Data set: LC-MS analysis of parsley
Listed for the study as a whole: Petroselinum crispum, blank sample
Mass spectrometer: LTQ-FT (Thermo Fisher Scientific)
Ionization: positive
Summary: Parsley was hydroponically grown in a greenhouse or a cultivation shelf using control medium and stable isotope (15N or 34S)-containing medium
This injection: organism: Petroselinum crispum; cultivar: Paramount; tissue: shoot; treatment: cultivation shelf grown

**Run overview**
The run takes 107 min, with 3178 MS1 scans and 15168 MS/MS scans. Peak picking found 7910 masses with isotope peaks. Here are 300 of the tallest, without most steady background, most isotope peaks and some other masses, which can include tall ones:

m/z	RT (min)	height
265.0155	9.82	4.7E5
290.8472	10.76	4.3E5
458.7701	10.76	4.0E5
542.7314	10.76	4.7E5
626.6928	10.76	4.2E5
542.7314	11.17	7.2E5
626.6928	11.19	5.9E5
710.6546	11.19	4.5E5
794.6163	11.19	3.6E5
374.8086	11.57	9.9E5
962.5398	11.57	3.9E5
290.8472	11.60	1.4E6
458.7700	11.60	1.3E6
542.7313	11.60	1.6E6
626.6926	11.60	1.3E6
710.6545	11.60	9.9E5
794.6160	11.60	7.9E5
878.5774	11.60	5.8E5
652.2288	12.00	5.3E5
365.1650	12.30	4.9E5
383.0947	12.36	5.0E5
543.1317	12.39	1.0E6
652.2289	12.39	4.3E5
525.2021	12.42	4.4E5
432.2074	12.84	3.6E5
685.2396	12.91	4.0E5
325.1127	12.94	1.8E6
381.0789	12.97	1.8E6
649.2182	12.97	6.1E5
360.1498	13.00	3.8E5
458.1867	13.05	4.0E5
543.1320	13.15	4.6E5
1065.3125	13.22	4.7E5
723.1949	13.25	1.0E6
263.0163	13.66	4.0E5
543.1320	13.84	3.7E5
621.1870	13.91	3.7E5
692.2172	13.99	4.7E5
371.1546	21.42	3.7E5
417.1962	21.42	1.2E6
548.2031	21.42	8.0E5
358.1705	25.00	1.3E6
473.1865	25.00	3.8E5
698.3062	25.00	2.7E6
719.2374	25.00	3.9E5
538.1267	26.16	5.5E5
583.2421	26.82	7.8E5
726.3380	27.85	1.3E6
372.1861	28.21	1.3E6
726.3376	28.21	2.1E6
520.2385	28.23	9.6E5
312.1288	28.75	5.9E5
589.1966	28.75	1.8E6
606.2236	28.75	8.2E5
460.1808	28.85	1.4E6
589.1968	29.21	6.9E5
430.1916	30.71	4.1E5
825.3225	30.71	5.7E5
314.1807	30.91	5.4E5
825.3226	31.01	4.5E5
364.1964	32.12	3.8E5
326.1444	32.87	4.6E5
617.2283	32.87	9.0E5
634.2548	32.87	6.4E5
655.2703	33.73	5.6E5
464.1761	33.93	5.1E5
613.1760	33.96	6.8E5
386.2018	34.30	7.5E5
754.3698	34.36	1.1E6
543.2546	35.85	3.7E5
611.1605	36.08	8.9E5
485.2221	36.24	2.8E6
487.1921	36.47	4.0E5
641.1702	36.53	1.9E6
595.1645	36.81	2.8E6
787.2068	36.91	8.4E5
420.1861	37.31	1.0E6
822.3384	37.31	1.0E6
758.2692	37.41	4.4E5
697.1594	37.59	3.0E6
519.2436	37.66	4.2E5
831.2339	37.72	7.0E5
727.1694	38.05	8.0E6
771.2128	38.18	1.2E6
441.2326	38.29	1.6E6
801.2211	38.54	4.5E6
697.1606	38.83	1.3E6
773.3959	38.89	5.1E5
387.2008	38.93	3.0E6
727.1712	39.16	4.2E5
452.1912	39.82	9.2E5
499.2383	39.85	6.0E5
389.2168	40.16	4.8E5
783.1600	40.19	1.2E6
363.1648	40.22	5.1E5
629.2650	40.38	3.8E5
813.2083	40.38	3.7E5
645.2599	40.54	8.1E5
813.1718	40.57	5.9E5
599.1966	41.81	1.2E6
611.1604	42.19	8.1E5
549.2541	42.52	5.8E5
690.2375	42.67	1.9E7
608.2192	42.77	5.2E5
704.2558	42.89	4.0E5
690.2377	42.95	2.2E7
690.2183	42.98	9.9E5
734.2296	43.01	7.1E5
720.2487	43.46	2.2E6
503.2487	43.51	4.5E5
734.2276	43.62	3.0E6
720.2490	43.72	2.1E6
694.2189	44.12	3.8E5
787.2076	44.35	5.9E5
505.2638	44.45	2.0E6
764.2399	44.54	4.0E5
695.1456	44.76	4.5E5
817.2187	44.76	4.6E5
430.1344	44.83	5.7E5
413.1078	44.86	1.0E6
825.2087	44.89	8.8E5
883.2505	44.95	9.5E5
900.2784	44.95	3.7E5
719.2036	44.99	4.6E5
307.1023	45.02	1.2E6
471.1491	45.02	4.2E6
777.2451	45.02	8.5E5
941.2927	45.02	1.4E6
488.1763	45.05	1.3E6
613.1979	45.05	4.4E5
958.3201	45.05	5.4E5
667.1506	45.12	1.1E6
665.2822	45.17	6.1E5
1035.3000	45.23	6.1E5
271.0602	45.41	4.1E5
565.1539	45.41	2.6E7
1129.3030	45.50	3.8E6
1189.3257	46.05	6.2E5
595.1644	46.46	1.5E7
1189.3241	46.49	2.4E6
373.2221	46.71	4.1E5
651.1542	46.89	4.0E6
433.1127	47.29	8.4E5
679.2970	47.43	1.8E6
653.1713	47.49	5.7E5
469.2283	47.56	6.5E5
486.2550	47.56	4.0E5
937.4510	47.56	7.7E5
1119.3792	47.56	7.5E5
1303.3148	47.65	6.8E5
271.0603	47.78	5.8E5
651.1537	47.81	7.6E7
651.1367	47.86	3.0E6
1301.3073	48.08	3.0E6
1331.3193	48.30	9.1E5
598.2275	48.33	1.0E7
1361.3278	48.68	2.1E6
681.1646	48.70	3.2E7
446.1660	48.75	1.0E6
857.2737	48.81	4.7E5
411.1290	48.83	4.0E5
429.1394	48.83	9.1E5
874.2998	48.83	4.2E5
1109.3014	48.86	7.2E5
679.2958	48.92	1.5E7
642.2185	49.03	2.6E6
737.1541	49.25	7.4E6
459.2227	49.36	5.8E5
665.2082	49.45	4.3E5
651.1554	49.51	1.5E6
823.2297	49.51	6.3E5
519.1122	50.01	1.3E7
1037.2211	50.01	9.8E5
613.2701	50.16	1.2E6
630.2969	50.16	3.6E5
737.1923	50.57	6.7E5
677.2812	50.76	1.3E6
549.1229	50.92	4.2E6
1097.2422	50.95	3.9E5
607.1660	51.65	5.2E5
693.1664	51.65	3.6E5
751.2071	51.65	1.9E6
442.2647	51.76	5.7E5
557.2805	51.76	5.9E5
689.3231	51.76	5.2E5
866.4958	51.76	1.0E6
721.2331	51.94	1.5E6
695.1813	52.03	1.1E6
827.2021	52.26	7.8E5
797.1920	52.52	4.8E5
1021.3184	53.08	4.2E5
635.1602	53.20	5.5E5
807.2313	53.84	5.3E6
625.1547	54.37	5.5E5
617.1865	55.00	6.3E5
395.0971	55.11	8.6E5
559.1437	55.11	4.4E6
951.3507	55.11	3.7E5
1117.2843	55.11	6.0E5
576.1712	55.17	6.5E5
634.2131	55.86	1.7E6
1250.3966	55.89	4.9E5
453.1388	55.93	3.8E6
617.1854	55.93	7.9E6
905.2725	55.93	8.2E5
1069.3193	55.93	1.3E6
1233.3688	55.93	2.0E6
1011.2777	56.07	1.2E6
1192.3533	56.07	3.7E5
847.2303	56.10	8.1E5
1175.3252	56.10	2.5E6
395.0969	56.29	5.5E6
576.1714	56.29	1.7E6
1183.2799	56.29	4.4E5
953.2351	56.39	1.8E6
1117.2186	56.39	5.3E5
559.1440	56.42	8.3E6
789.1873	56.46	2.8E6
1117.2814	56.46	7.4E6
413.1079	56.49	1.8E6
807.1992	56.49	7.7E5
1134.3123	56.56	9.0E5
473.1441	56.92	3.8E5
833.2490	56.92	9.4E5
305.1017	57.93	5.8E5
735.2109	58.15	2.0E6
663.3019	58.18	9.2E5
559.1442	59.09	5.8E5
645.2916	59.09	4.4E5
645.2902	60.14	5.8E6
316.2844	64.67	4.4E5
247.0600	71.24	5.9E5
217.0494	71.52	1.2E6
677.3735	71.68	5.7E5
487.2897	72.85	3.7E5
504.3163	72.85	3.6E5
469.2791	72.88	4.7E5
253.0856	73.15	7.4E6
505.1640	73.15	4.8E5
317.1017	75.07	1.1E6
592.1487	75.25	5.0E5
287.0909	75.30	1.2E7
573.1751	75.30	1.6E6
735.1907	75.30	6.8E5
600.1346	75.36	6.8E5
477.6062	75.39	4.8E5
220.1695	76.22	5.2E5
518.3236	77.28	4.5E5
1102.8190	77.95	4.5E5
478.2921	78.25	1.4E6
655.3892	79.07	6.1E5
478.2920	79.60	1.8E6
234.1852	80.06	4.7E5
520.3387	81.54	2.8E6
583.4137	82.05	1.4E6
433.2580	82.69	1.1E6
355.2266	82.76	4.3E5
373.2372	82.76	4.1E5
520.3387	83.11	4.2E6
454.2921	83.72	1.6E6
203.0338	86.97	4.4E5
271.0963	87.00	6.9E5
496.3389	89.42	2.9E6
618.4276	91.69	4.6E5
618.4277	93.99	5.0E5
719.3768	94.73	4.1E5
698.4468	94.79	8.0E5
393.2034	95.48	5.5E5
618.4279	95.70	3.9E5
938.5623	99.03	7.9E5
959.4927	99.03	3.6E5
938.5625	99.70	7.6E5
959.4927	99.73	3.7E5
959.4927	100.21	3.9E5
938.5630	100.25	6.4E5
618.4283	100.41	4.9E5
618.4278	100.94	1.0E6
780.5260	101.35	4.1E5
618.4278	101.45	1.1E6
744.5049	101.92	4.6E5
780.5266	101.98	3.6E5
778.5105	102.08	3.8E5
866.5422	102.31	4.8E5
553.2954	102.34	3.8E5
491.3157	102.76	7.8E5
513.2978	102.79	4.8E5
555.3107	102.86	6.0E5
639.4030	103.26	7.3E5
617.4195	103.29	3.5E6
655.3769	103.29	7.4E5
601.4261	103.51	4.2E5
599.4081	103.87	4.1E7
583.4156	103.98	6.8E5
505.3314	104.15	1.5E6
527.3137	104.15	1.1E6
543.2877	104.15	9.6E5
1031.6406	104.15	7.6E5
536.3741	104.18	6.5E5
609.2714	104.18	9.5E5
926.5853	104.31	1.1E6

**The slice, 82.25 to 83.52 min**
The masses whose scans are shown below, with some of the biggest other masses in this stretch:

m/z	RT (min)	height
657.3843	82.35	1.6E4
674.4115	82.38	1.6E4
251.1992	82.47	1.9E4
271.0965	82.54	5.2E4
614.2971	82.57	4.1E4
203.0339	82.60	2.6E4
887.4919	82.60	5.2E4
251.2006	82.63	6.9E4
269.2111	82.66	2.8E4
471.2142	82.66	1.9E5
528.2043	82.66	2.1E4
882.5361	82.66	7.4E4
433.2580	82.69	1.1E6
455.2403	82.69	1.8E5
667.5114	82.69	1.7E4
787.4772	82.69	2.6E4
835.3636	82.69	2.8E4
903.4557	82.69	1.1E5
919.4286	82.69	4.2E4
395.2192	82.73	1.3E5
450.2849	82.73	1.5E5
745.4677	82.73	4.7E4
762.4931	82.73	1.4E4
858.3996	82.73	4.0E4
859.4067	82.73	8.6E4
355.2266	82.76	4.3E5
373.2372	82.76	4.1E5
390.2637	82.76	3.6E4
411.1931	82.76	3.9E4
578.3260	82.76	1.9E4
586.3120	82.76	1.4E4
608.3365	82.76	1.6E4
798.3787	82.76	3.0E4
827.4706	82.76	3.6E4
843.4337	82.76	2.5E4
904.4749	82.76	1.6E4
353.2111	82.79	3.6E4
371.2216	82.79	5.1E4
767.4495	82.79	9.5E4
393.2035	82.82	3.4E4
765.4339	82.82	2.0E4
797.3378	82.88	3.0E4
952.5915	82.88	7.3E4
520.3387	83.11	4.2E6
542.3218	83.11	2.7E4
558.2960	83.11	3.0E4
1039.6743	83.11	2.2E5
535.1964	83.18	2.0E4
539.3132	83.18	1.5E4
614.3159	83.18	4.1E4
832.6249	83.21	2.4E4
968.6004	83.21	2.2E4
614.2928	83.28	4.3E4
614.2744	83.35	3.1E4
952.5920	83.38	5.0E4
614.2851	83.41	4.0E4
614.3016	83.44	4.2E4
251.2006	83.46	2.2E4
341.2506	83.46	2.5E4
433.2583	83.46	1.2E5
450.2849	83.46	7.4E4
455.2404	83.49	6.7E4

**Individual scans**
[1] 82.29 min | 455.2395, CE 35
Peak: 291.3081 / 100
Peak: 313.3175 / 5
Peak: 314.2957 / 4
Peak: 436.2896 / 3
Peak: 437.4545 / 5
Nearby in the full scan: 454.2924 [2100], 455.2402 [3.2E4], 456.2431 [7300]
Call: Tentative composition C25H36NaO6+. Another ion of the same compound would help confirm this. Much of the strong signal is not assigned to this ion.

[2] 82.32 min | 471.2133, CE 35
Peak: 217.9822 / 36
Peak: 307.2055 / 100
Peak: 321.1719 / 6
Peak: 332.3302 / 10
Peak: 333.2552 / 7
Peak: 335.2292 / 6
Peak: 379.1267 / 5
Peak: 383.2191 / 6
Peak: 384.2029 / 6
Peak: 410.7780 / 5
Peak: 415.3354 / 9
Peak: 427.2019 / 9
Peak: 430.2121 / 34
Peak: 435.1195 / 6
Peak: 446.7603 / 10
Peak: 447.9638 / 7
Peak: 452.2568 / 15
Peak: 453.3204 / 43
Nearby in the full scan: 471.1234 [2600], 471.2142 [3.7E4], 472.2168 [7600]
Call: Elutes with scan 1, and together they fit one molecule, C25H36O6, as [M+Na]+ there and [M+K]+ here. The ion is then C25H36KO6+.
Peak formulas, by exact mass:
430.2121 = C23H35KO5+•
307.2055 = C22H27O+

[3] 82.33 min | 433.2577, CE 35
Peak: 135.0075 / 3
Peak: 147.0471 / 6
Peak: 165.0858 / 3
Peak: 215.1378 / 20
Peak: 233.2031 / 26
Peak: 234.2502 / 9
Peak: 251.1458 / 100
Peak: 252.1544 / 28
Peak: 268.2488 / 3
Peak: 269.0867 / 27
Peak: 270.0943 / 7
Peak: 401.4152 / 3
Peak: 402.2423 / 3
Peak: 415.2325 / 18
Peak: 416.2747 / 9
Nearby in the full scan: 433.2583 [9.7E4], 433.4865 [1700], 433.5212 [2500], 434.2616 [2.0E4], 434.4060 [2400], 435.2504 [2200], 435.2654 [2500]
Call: Comes out with scan 1, and the two masses fit one molecule, C25H36O6, as [M+Na]+ there and [M+H]+ here. The ion is then C25H37O6+.

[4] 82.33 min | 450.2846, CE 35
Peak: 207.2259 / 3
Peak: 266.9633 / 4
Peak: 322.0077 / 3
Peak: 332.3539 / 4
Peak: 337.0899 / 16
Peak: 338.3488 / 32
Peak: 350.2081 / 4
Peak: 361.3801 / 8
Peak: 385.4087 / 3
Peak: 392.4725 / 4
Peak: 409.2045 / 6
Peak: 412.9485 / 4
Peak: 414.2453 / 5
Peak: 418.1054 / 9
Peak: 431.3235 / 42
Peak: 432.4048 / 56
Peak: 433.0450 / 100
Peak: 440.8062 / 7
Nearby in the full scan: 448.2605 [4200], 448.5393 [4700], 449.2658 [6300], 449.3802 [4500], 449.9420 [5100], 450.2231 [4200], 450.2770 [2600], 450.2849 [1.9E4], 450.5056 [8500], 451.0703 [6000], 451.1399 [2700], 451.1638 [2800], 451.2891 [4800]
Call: Comes out with scan 1, and the two masses fit one molecule, C25H36O6, as [M+Na]+ there and [M+NH4]+ here. So this ion is probably C25H40NO6+.

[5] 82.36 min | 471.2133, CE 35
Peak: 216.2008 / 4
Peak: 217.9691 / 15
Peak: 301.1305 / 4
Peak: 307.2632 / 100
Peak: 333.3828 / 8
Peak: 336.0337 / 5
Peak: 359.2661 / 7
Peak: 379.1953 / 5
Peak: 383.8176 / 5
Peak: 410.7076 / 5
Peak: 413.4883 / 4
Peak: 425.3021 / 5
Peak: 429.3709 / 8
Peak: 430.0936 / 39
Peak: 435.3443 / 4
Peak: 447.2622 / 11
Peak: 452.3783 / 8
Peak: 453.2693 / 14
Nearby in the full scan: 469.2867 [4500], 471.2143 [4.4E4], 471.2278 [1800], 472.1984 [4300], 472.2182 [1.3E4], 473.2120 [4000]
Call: Elutes with scan 1, and together they fit one molecule, C25H36O6, as [M+Na]+ there and [M+K]+ here. So this ion is probably C25H36KO6+.

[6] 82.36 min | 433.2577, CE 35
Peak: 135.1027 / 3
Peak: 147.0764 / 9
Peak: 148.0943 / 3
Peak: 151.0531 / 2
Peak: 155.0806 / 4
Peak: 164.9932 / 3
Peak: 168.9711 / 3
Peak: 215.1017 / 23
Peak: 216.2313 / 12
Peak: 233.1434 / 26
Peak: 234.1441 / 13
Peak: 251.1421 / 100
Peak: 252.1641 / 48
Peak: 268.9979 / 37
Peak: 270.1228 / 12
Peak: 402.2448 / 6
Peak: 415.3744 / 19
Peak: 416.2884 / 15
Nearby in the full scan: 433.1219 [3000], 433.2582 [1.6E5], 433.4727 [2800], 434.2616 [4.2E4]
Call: Comes out with scan 1, and together they fit one molecule, C25H36O6, as [M+Na]+ there and [M+H]+ here. The ion is then C25H37O6+.

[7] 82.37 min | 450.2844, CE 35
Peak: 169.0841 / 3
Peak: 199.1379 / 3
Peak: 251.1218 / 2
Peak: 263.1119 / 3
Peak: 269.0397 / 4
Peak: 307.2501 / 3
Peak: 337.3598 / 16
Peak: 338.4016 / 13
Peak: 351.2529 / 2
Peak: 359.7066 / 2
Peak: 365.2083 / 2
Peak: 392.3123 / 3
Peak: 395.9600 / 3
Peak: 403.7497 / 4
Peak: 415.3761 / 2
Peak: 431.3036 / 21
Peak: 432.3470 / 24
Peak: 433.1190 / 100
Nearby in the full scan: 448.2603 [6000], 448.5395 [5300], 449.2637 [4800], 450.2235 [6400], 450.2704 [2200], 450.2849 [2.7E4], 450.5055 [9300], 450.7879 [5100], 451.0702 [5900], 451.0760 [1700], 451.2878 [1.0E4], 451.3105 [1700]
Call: Elutes with scan 1, and the two masses fit one molecule, C25H36O6, as [M+Na]+ there and [M+NH4]+ here. The ion is then C25H40NO6+.

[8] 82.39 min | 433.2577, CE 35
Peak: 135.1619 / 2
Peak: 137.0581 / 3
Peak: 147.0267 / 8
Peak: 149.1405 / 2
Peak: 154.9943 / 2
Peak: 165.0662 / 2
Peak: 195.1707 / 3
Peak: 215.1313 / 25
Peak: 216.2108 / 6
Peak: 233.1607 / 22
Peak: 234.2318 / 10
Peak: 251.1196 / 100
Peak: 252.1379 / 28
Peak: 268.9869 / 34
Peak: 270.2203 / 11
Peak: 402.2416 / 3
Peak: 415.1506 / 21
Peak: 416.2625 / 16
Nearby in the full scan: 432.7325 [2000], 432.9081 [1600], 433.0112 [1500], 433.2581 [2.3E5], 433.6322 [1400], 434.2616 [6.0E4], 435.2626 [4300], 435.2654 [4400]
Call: Elutes with scan 1, and the two masses fit one molecule, C25H36O6, as [M+Na]+ there and [M+H]+ here. So this ion is probably C25H37O6+.

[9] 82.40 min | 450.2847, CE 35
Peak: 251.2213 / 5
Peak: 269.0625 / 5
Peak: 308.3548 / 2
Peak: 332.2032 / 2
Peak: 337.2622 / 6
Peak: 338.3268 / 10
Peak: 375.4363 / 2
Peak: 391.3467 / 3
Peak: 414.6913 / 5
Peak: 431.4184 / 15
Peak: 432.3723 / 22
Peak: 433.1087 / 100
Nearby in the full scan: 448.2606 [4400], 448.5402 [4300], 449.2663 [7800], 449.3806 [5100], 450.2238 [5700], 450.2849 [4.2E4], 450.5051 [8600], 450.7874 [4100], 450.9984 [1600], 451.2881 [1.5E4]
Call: Elutes with scan 1, and together they fit one molecule, C25H36O6, as [M+Na]+ there and [M+NH4]+ here. The ion is then C25H40NO6+.

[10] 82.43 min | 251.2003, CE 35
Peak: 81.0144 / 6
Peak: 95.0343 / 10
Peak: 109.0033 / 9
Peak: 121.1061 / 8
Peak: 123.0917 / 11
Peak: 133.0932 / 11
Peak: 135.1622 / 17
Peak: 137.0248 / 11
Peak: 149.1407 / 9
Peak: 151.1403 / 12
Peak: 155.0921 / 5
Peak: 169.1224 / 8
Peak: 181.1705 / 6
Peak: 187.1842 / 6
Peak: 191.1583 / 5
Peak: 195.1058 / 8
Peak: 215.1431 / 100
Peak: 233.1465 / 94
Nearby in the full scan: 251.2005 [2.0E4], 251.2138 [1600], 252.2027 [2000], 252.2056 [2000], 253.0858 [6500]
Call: Fragments with one fitting formula: 169.1224 C10H17O2+.

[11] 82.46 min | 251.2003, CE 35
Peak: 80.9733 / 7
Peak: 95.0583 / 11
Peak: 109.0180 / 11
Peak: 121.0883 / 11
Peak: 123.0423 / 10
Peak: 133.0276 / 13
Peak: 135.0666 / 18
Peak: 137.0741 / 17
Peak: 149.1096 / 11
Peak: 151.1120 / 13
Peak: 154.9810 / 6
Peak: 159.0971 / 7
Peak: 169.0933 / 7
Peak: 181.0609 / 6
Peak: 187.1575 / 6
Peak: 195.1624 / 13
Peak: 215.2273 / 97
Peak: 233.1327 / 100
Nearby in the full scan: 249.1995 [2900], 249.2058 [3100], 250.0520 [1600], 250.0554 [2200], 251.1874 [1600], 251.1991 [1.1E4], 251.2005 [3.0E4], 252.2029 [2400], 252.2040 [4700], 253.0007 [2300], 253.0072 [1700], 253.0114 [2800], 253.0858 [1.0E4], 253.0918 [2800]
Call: Fragments with one fitting formula: 151.1120 C10H15O+.

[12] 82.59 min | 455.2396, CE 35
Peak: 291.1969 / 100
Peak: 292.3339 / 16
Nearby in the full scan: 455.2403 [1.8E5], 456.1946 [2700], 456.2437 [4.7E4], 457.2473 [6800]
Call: Tentative composition C25H36NaO6+. Another ion of the same compound would help confirm this.

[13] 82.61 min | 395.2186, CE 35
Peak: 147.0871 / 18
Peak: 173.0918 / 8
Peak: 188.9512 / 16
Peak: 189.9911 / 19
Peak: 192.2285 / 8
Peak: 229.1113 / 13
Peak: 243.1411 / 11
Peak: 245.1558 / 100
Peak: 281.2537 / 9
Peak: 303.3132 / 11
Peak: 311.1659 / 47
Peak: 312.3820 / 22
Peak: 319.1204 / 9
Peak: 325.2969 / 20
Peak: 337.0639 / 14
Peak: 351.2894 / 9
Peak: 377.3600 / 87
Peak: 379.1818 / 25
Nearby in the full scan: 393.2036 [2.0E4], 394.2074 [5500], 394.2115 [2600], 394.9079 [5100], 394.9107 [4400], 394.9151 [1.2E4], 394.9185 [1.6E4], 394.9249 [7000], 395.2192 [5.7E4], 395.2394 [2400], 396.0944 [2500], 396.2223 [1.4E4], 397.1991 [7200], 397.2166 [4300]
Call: Fragments with one fitting formula: 173.0918 C7H13N2O3+.

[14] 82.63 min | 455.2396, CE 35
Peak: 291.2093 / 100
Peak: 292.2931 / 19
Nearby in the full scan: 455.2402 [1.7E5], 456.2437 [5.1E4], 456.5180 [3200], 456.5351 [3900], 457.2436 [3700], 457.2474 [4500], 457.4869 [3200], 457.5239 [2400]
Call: Tentative composition C25H36NaO6+. Another ion of the same compound would help confirm this.

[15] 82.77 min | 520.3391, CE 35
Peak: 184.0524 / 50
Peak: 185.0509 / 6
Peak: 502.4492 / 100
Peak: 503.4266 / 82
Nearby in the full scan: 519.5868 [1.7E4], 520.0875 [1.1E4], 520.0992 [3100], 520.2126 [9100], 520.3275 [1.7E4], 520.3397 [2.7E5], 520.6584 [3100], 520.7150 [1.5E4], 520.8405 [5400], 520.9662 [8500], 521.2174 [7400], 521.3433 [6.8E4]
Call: Tentative composition C26H51NO7P+. Much of the strong signal is not assigned to this ion.

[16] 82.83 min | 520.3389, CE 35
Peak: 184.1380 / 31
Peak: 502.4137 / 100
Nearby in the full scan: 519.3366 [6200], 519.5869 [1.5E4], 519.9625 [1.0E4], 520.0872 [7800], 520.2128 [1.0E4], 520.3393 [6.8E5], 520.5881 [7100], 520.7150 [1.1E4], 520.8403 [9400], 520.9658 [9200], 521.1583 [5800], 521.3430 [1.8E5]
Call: Tentative composition C26H51NO7P+. Much of the strong signal is not assigned to this ion.

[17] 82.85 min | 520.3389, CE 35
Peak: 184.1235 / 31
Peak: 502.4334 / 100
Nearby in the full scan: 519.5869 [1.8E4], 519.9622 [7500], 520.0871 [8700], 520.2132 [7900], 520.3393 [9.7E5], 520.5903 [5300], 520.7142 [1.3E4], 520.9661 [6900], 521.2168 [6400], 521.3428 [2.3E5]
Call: Tentative composition C26H51NO7P+. A better scan would help confirm this. Much of the strong signal is not assigned to this ion.

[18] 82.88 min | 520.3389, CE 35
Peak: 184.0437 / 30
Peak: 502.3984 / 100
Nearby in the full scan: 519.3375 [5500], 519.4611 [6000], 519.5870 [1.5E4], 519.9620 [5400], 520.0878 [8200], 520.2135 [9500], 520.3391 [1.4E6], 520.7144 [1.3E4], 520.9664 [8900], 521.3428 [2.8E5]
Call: Tentative composition C26H51NO7P+. A better scan would help confirm this. Much of the strong signal is not assigned to this ion.

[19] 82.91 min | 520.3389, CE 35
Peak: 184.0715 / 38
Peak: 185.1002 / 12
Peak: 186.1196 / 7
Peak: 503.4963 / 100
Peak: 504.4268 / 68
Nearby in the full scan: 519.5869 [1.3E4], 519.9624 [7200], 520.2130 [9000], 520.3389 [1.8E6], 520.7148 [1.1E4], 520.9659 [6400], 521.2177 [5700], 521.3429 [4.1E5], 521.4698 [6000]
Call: Tentative composition C26H51NO7P+. A better scan would help confirm this. Much of the strong signal is not assigned to this ion.

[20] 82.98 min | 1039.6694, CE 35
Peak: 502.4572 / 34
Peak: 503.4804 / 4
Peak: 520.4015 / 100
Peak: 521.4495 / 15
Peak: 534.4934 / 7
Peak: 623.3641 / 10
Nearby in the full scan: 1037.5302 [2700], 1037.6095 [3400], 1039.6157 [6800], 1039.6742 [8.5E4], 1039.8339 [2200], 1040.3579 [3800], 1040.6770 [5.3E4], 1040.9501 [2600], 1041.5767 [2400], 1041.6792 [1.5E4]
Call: Tentative composition C52H101N2O14P2+. Another ion of the same compound would help confirm this. Much of the strong signal is not assigned to this ion.

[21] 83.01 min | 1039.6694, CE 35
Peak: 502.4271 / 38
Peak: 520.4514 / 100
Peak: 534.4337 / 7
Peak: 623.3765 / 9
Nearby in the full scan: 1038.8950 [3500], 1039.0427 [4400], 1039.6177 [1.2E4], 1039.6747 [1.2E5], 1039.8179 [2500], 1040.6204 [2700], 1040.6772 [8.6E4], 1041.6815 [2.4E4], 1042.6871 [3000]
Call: Tentative composition C52H101N2O14P2+. Another ion of the same compound would help confirm this. Much of the strong signal is not assigned to this ion.

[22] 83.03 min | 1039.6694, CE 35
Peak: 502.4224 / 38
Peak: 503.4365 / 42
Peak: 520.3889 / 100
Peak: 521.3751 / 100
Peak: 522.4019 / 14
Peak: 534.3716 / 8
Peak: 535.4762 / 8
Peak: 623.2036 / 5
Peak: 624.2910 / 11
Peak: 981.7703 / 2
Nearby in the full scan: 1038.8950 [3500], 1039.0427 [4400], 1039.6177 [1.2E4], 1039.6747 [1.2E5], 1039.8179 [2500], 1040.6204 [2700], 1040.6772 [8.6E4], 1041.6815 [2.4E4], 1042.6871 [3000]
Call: Tentative composition C52H101N2O14P2+. Another ion of the same compound would help confirm this. Much of the strong signal is not assigned to this ion.

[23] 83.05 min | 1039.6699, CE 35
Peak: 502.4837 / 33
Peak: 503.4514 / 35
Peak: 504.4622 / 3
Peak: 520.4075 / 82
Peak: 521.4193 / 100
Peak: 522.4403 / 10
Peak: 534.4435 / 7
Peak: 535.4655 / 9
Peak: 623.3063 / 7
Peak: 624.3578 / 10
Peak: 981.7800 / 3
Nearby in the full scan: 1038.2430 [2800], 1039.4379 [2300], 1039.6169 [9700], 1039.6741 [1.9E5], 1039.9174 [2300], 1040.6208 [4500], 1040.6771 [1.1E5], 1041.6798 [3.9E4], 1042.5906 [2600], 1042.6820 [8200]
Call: Tentative composition C52H101N2O14P2+. Another ion of the same compound would help confirm this. Much of the strong signal is not assigned to this ion.

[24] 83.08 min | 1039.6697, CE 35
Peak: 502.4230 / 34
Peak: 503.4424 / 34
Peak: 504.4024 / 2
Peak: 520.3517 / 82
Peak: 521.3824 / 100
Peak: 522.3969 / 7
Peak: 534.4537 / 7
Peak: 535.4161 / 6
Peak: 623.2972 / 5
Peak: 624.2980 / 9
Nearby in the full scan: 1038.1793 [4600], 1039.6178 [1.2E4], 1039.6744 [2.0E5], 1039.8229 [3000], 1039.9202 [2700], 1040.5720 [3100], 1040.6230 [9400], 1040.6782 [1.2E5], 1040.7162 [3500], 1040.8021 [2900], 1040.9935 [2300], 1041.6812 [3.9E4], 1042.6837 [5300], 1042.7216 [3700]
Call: Tentative composition C52H101N2O14P2+. Another ion of the same compound would help confirm this. Much of the strong signal is not assigned to this ion.

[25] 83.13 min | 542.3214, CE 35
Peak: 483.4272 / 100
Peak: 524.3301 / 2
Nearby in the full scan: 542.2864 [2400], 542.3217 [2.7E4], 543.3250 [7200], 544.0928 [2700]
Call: This mass peaks at the same time as that of scan 15, and together they fit one molecule, C26H50NO7P, as [M+H]+ there and [M+Na]+ here. So this ion is probably C26H50NNaO7P+.

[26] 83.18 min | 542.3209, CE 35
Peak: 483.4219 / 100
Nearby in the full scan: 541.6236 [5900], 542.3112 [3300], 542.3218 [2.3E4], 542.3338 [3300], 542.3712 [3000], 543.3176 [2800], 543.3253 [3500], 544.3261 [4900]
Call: This mass peaks at the same time as that of scan 15, and the two masses fit one molecule, C26H50NO7P, as [M+H]+ there and [M+Na]+ here. The ion is then C26H50NNaO7P+.

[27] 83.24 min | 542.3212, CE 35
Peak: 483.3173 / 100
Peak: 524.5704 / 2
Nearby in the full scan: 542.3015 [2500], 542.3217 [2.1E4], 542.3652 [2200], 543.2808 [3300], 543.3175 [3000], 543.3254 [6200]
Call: This mass peaks at the same time as that of scan 15, and together they fit one molecule, C26H50NO7P, as [M+H]+ there and [M+Na]+ here. The ion is then C26H50NNaO7P+.

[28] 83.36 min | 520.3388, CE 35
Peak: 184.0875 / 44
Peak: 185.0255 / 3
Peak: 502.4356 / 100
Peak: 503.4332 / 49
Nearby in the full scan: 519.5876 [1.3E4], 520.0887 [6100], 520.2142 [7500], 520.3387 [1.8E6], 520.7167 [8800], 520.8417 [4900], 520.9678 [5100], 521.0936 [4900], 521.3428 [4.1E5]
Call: Tentative composition C26H51NO7P+. A better scan would help confirm this. Much of the strong signal is not assigned to this ion.

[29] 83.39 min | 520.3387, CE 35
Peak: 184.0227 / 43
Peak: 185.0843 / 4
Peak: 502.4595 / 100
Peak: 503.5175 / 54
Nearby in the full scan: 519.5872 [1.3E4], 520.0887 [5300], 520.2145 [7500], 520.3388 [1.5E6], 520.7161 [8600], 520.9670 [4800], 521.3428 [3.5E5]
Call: Tentative composition C26H51NO7P+. A better scan would help confirm this. Much of the strong signal is not assigned to this ion.

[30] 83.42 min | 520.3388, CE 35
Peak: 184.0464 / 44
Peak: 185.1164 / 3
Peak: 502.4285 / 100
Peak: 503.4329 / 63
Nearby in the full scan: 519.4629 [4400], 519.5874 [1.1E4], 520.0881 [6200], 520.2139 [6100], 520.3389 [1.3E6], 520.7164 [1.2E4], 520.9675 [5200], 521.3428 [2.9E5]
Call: Tentative composition C26H51NO7P+. A better scan would help confirm this. Much of the strong signal is not assigned to this ion.

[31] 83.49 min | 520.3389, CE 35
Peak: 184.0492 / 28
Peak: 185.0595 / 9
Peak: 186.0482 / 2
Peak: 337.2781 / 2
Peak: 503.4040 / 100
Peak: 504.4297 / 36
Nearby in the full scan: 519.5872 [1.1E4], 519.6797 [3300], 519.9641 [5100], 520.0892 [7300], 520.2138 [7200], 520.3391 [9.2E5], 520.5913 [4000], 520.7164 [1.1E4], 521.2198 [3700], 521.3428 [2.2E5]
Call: Tentative composition C26H51NO7P+. A better scan would help confirm this. Much of the strong signal is not assigned to this ion.

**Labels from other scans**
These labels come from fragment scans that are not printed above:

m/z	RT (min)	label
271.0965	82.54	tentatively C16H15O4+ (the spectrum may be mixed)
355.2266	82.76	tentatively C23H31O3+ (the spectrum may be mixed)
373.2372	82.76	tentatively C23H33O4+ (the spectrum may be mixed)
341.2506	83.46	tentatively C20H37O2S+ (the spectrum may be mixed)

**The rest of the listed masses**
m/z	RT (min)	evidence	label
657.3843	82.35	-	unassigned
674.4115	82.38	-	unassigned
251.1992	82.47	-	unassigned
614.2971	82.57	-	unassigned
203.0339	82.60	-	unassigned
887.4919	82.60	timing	probably [2M+Na]+ of the molecule that gives 433.2580 (tentatively C25H36O6)
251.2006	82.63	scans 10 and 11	unassigned
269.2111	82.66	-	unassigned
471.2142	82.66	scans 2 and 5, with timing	probably [M+K]+ of the molecule that gives 433.2580 (tentatively C25H36O6)
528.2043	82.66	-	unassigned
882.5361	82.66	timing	probably [2M+NH4]+ of the molecule that gives 433.2580 (tentatively C25H36O6)
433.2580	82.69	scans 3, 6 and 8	tentatively C25H37O6+ (the spectrum may be mixed), which with 455.2403, 471.2142, 887.4919 and 882.5361 fits [M+H]+ of C25H36O6
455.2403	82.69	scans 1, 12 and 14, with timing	probably [M+Na]+ of the molecule that gives 433.2580 (tentatively C25H36O6)
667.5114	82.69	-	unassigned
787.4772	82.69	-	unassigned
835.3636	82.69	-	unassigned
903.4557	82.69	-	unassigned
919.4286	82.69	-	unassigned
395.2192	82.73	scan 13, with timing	probably [M+Na]+ of the molecule that gives 373.2372 (tentatively C23H32O4)
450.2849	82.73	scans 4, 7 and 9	tentatively C25H40NO6+ (the spectrum may be mixed)
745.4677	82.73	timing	probably [2M+H]+ of the molecule that gives 373.2372 (tentatively C23H32O4)
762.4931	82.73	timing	probably [2M+NH4]+ of the molecule that gives 373.2372 (tentatively C23H32O4)
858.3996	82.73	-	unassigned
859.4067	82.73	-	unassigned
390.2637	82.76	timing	probably [M+NH4]+ of the molecule that gives 373.2372 (tentatively C23H32O4)
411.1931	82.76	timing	probably [M+K]+ of the molecule that gives 373.2372 (tentatively C23H32O4)
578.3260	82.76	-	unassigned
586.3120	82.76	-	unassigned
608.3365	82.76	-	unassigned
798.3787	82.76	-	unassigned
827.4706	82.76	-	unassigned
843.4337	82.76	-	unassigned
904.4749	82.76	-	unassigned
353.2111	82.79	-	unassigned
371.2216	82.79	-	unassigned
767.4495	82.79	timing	probably [2M+Na]+ of the molecule that gives 373.2372 (tentatively C23H32O4)
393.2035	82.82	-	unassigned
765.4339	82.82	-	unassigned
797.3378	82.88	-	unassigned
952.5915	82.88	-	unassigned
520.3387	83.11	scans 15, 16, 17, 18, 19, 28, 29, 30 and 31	tentatively C26H51NO7P+ (the spectrum may be mixed), which with 542.3218 and 558.2960 fits [M+H]+ of C26H50NO7P
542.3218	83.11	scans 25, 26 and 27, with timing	probably [M+Na]+ of the molecule that gives 520.3387 (tentatively C26H50NO7P)
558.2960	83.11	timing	probably [M+K]+ of the molecule that gives 520.3387 (tentatively C26H50NO7P)
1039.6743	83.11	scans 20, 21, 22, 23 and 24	tentatively C52H101N2O14P2+ (the spectrum may be mixed)
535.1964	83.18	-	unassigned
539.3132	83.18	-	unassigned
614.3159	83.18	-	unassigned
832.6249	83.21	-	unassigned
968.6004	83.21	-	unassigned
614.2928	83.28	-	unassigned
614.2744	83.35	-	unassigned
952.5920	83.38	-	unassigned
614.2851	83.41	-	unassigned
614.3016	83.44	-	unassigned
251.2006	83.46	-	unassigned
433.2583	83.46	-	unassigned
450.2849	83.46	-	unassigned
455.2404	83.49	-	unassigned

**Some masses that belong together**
- At 82.69 min, 5 masses probably come from one molecule, C25H36O6: 433.2580 [M+H]+, 455.2403 [M+Na]+, 471.2142 [M+K]+, 887.4919 [2M+Na]+ and 882.5361 [2M+NH4]+.
- At 82.76 min, 7 masses probably come from one molecule, C23H32O4: 373.2372 [M+H]+, 395.2192 [M+Na]+, 390.2637 [M+NH4]+, 411.1931 [M+K]+, 745.4677 [2M+H]+, 767.4495 [2M+Na]+ and 762.4931 [2M+NH4]+.
- At 83.11 min, 3 masses probably come from one molecule, C26H50NO7P: 520.3387 [M+H]+, 542.3218 [M+Na]+ and 558.2960 [M+K]+.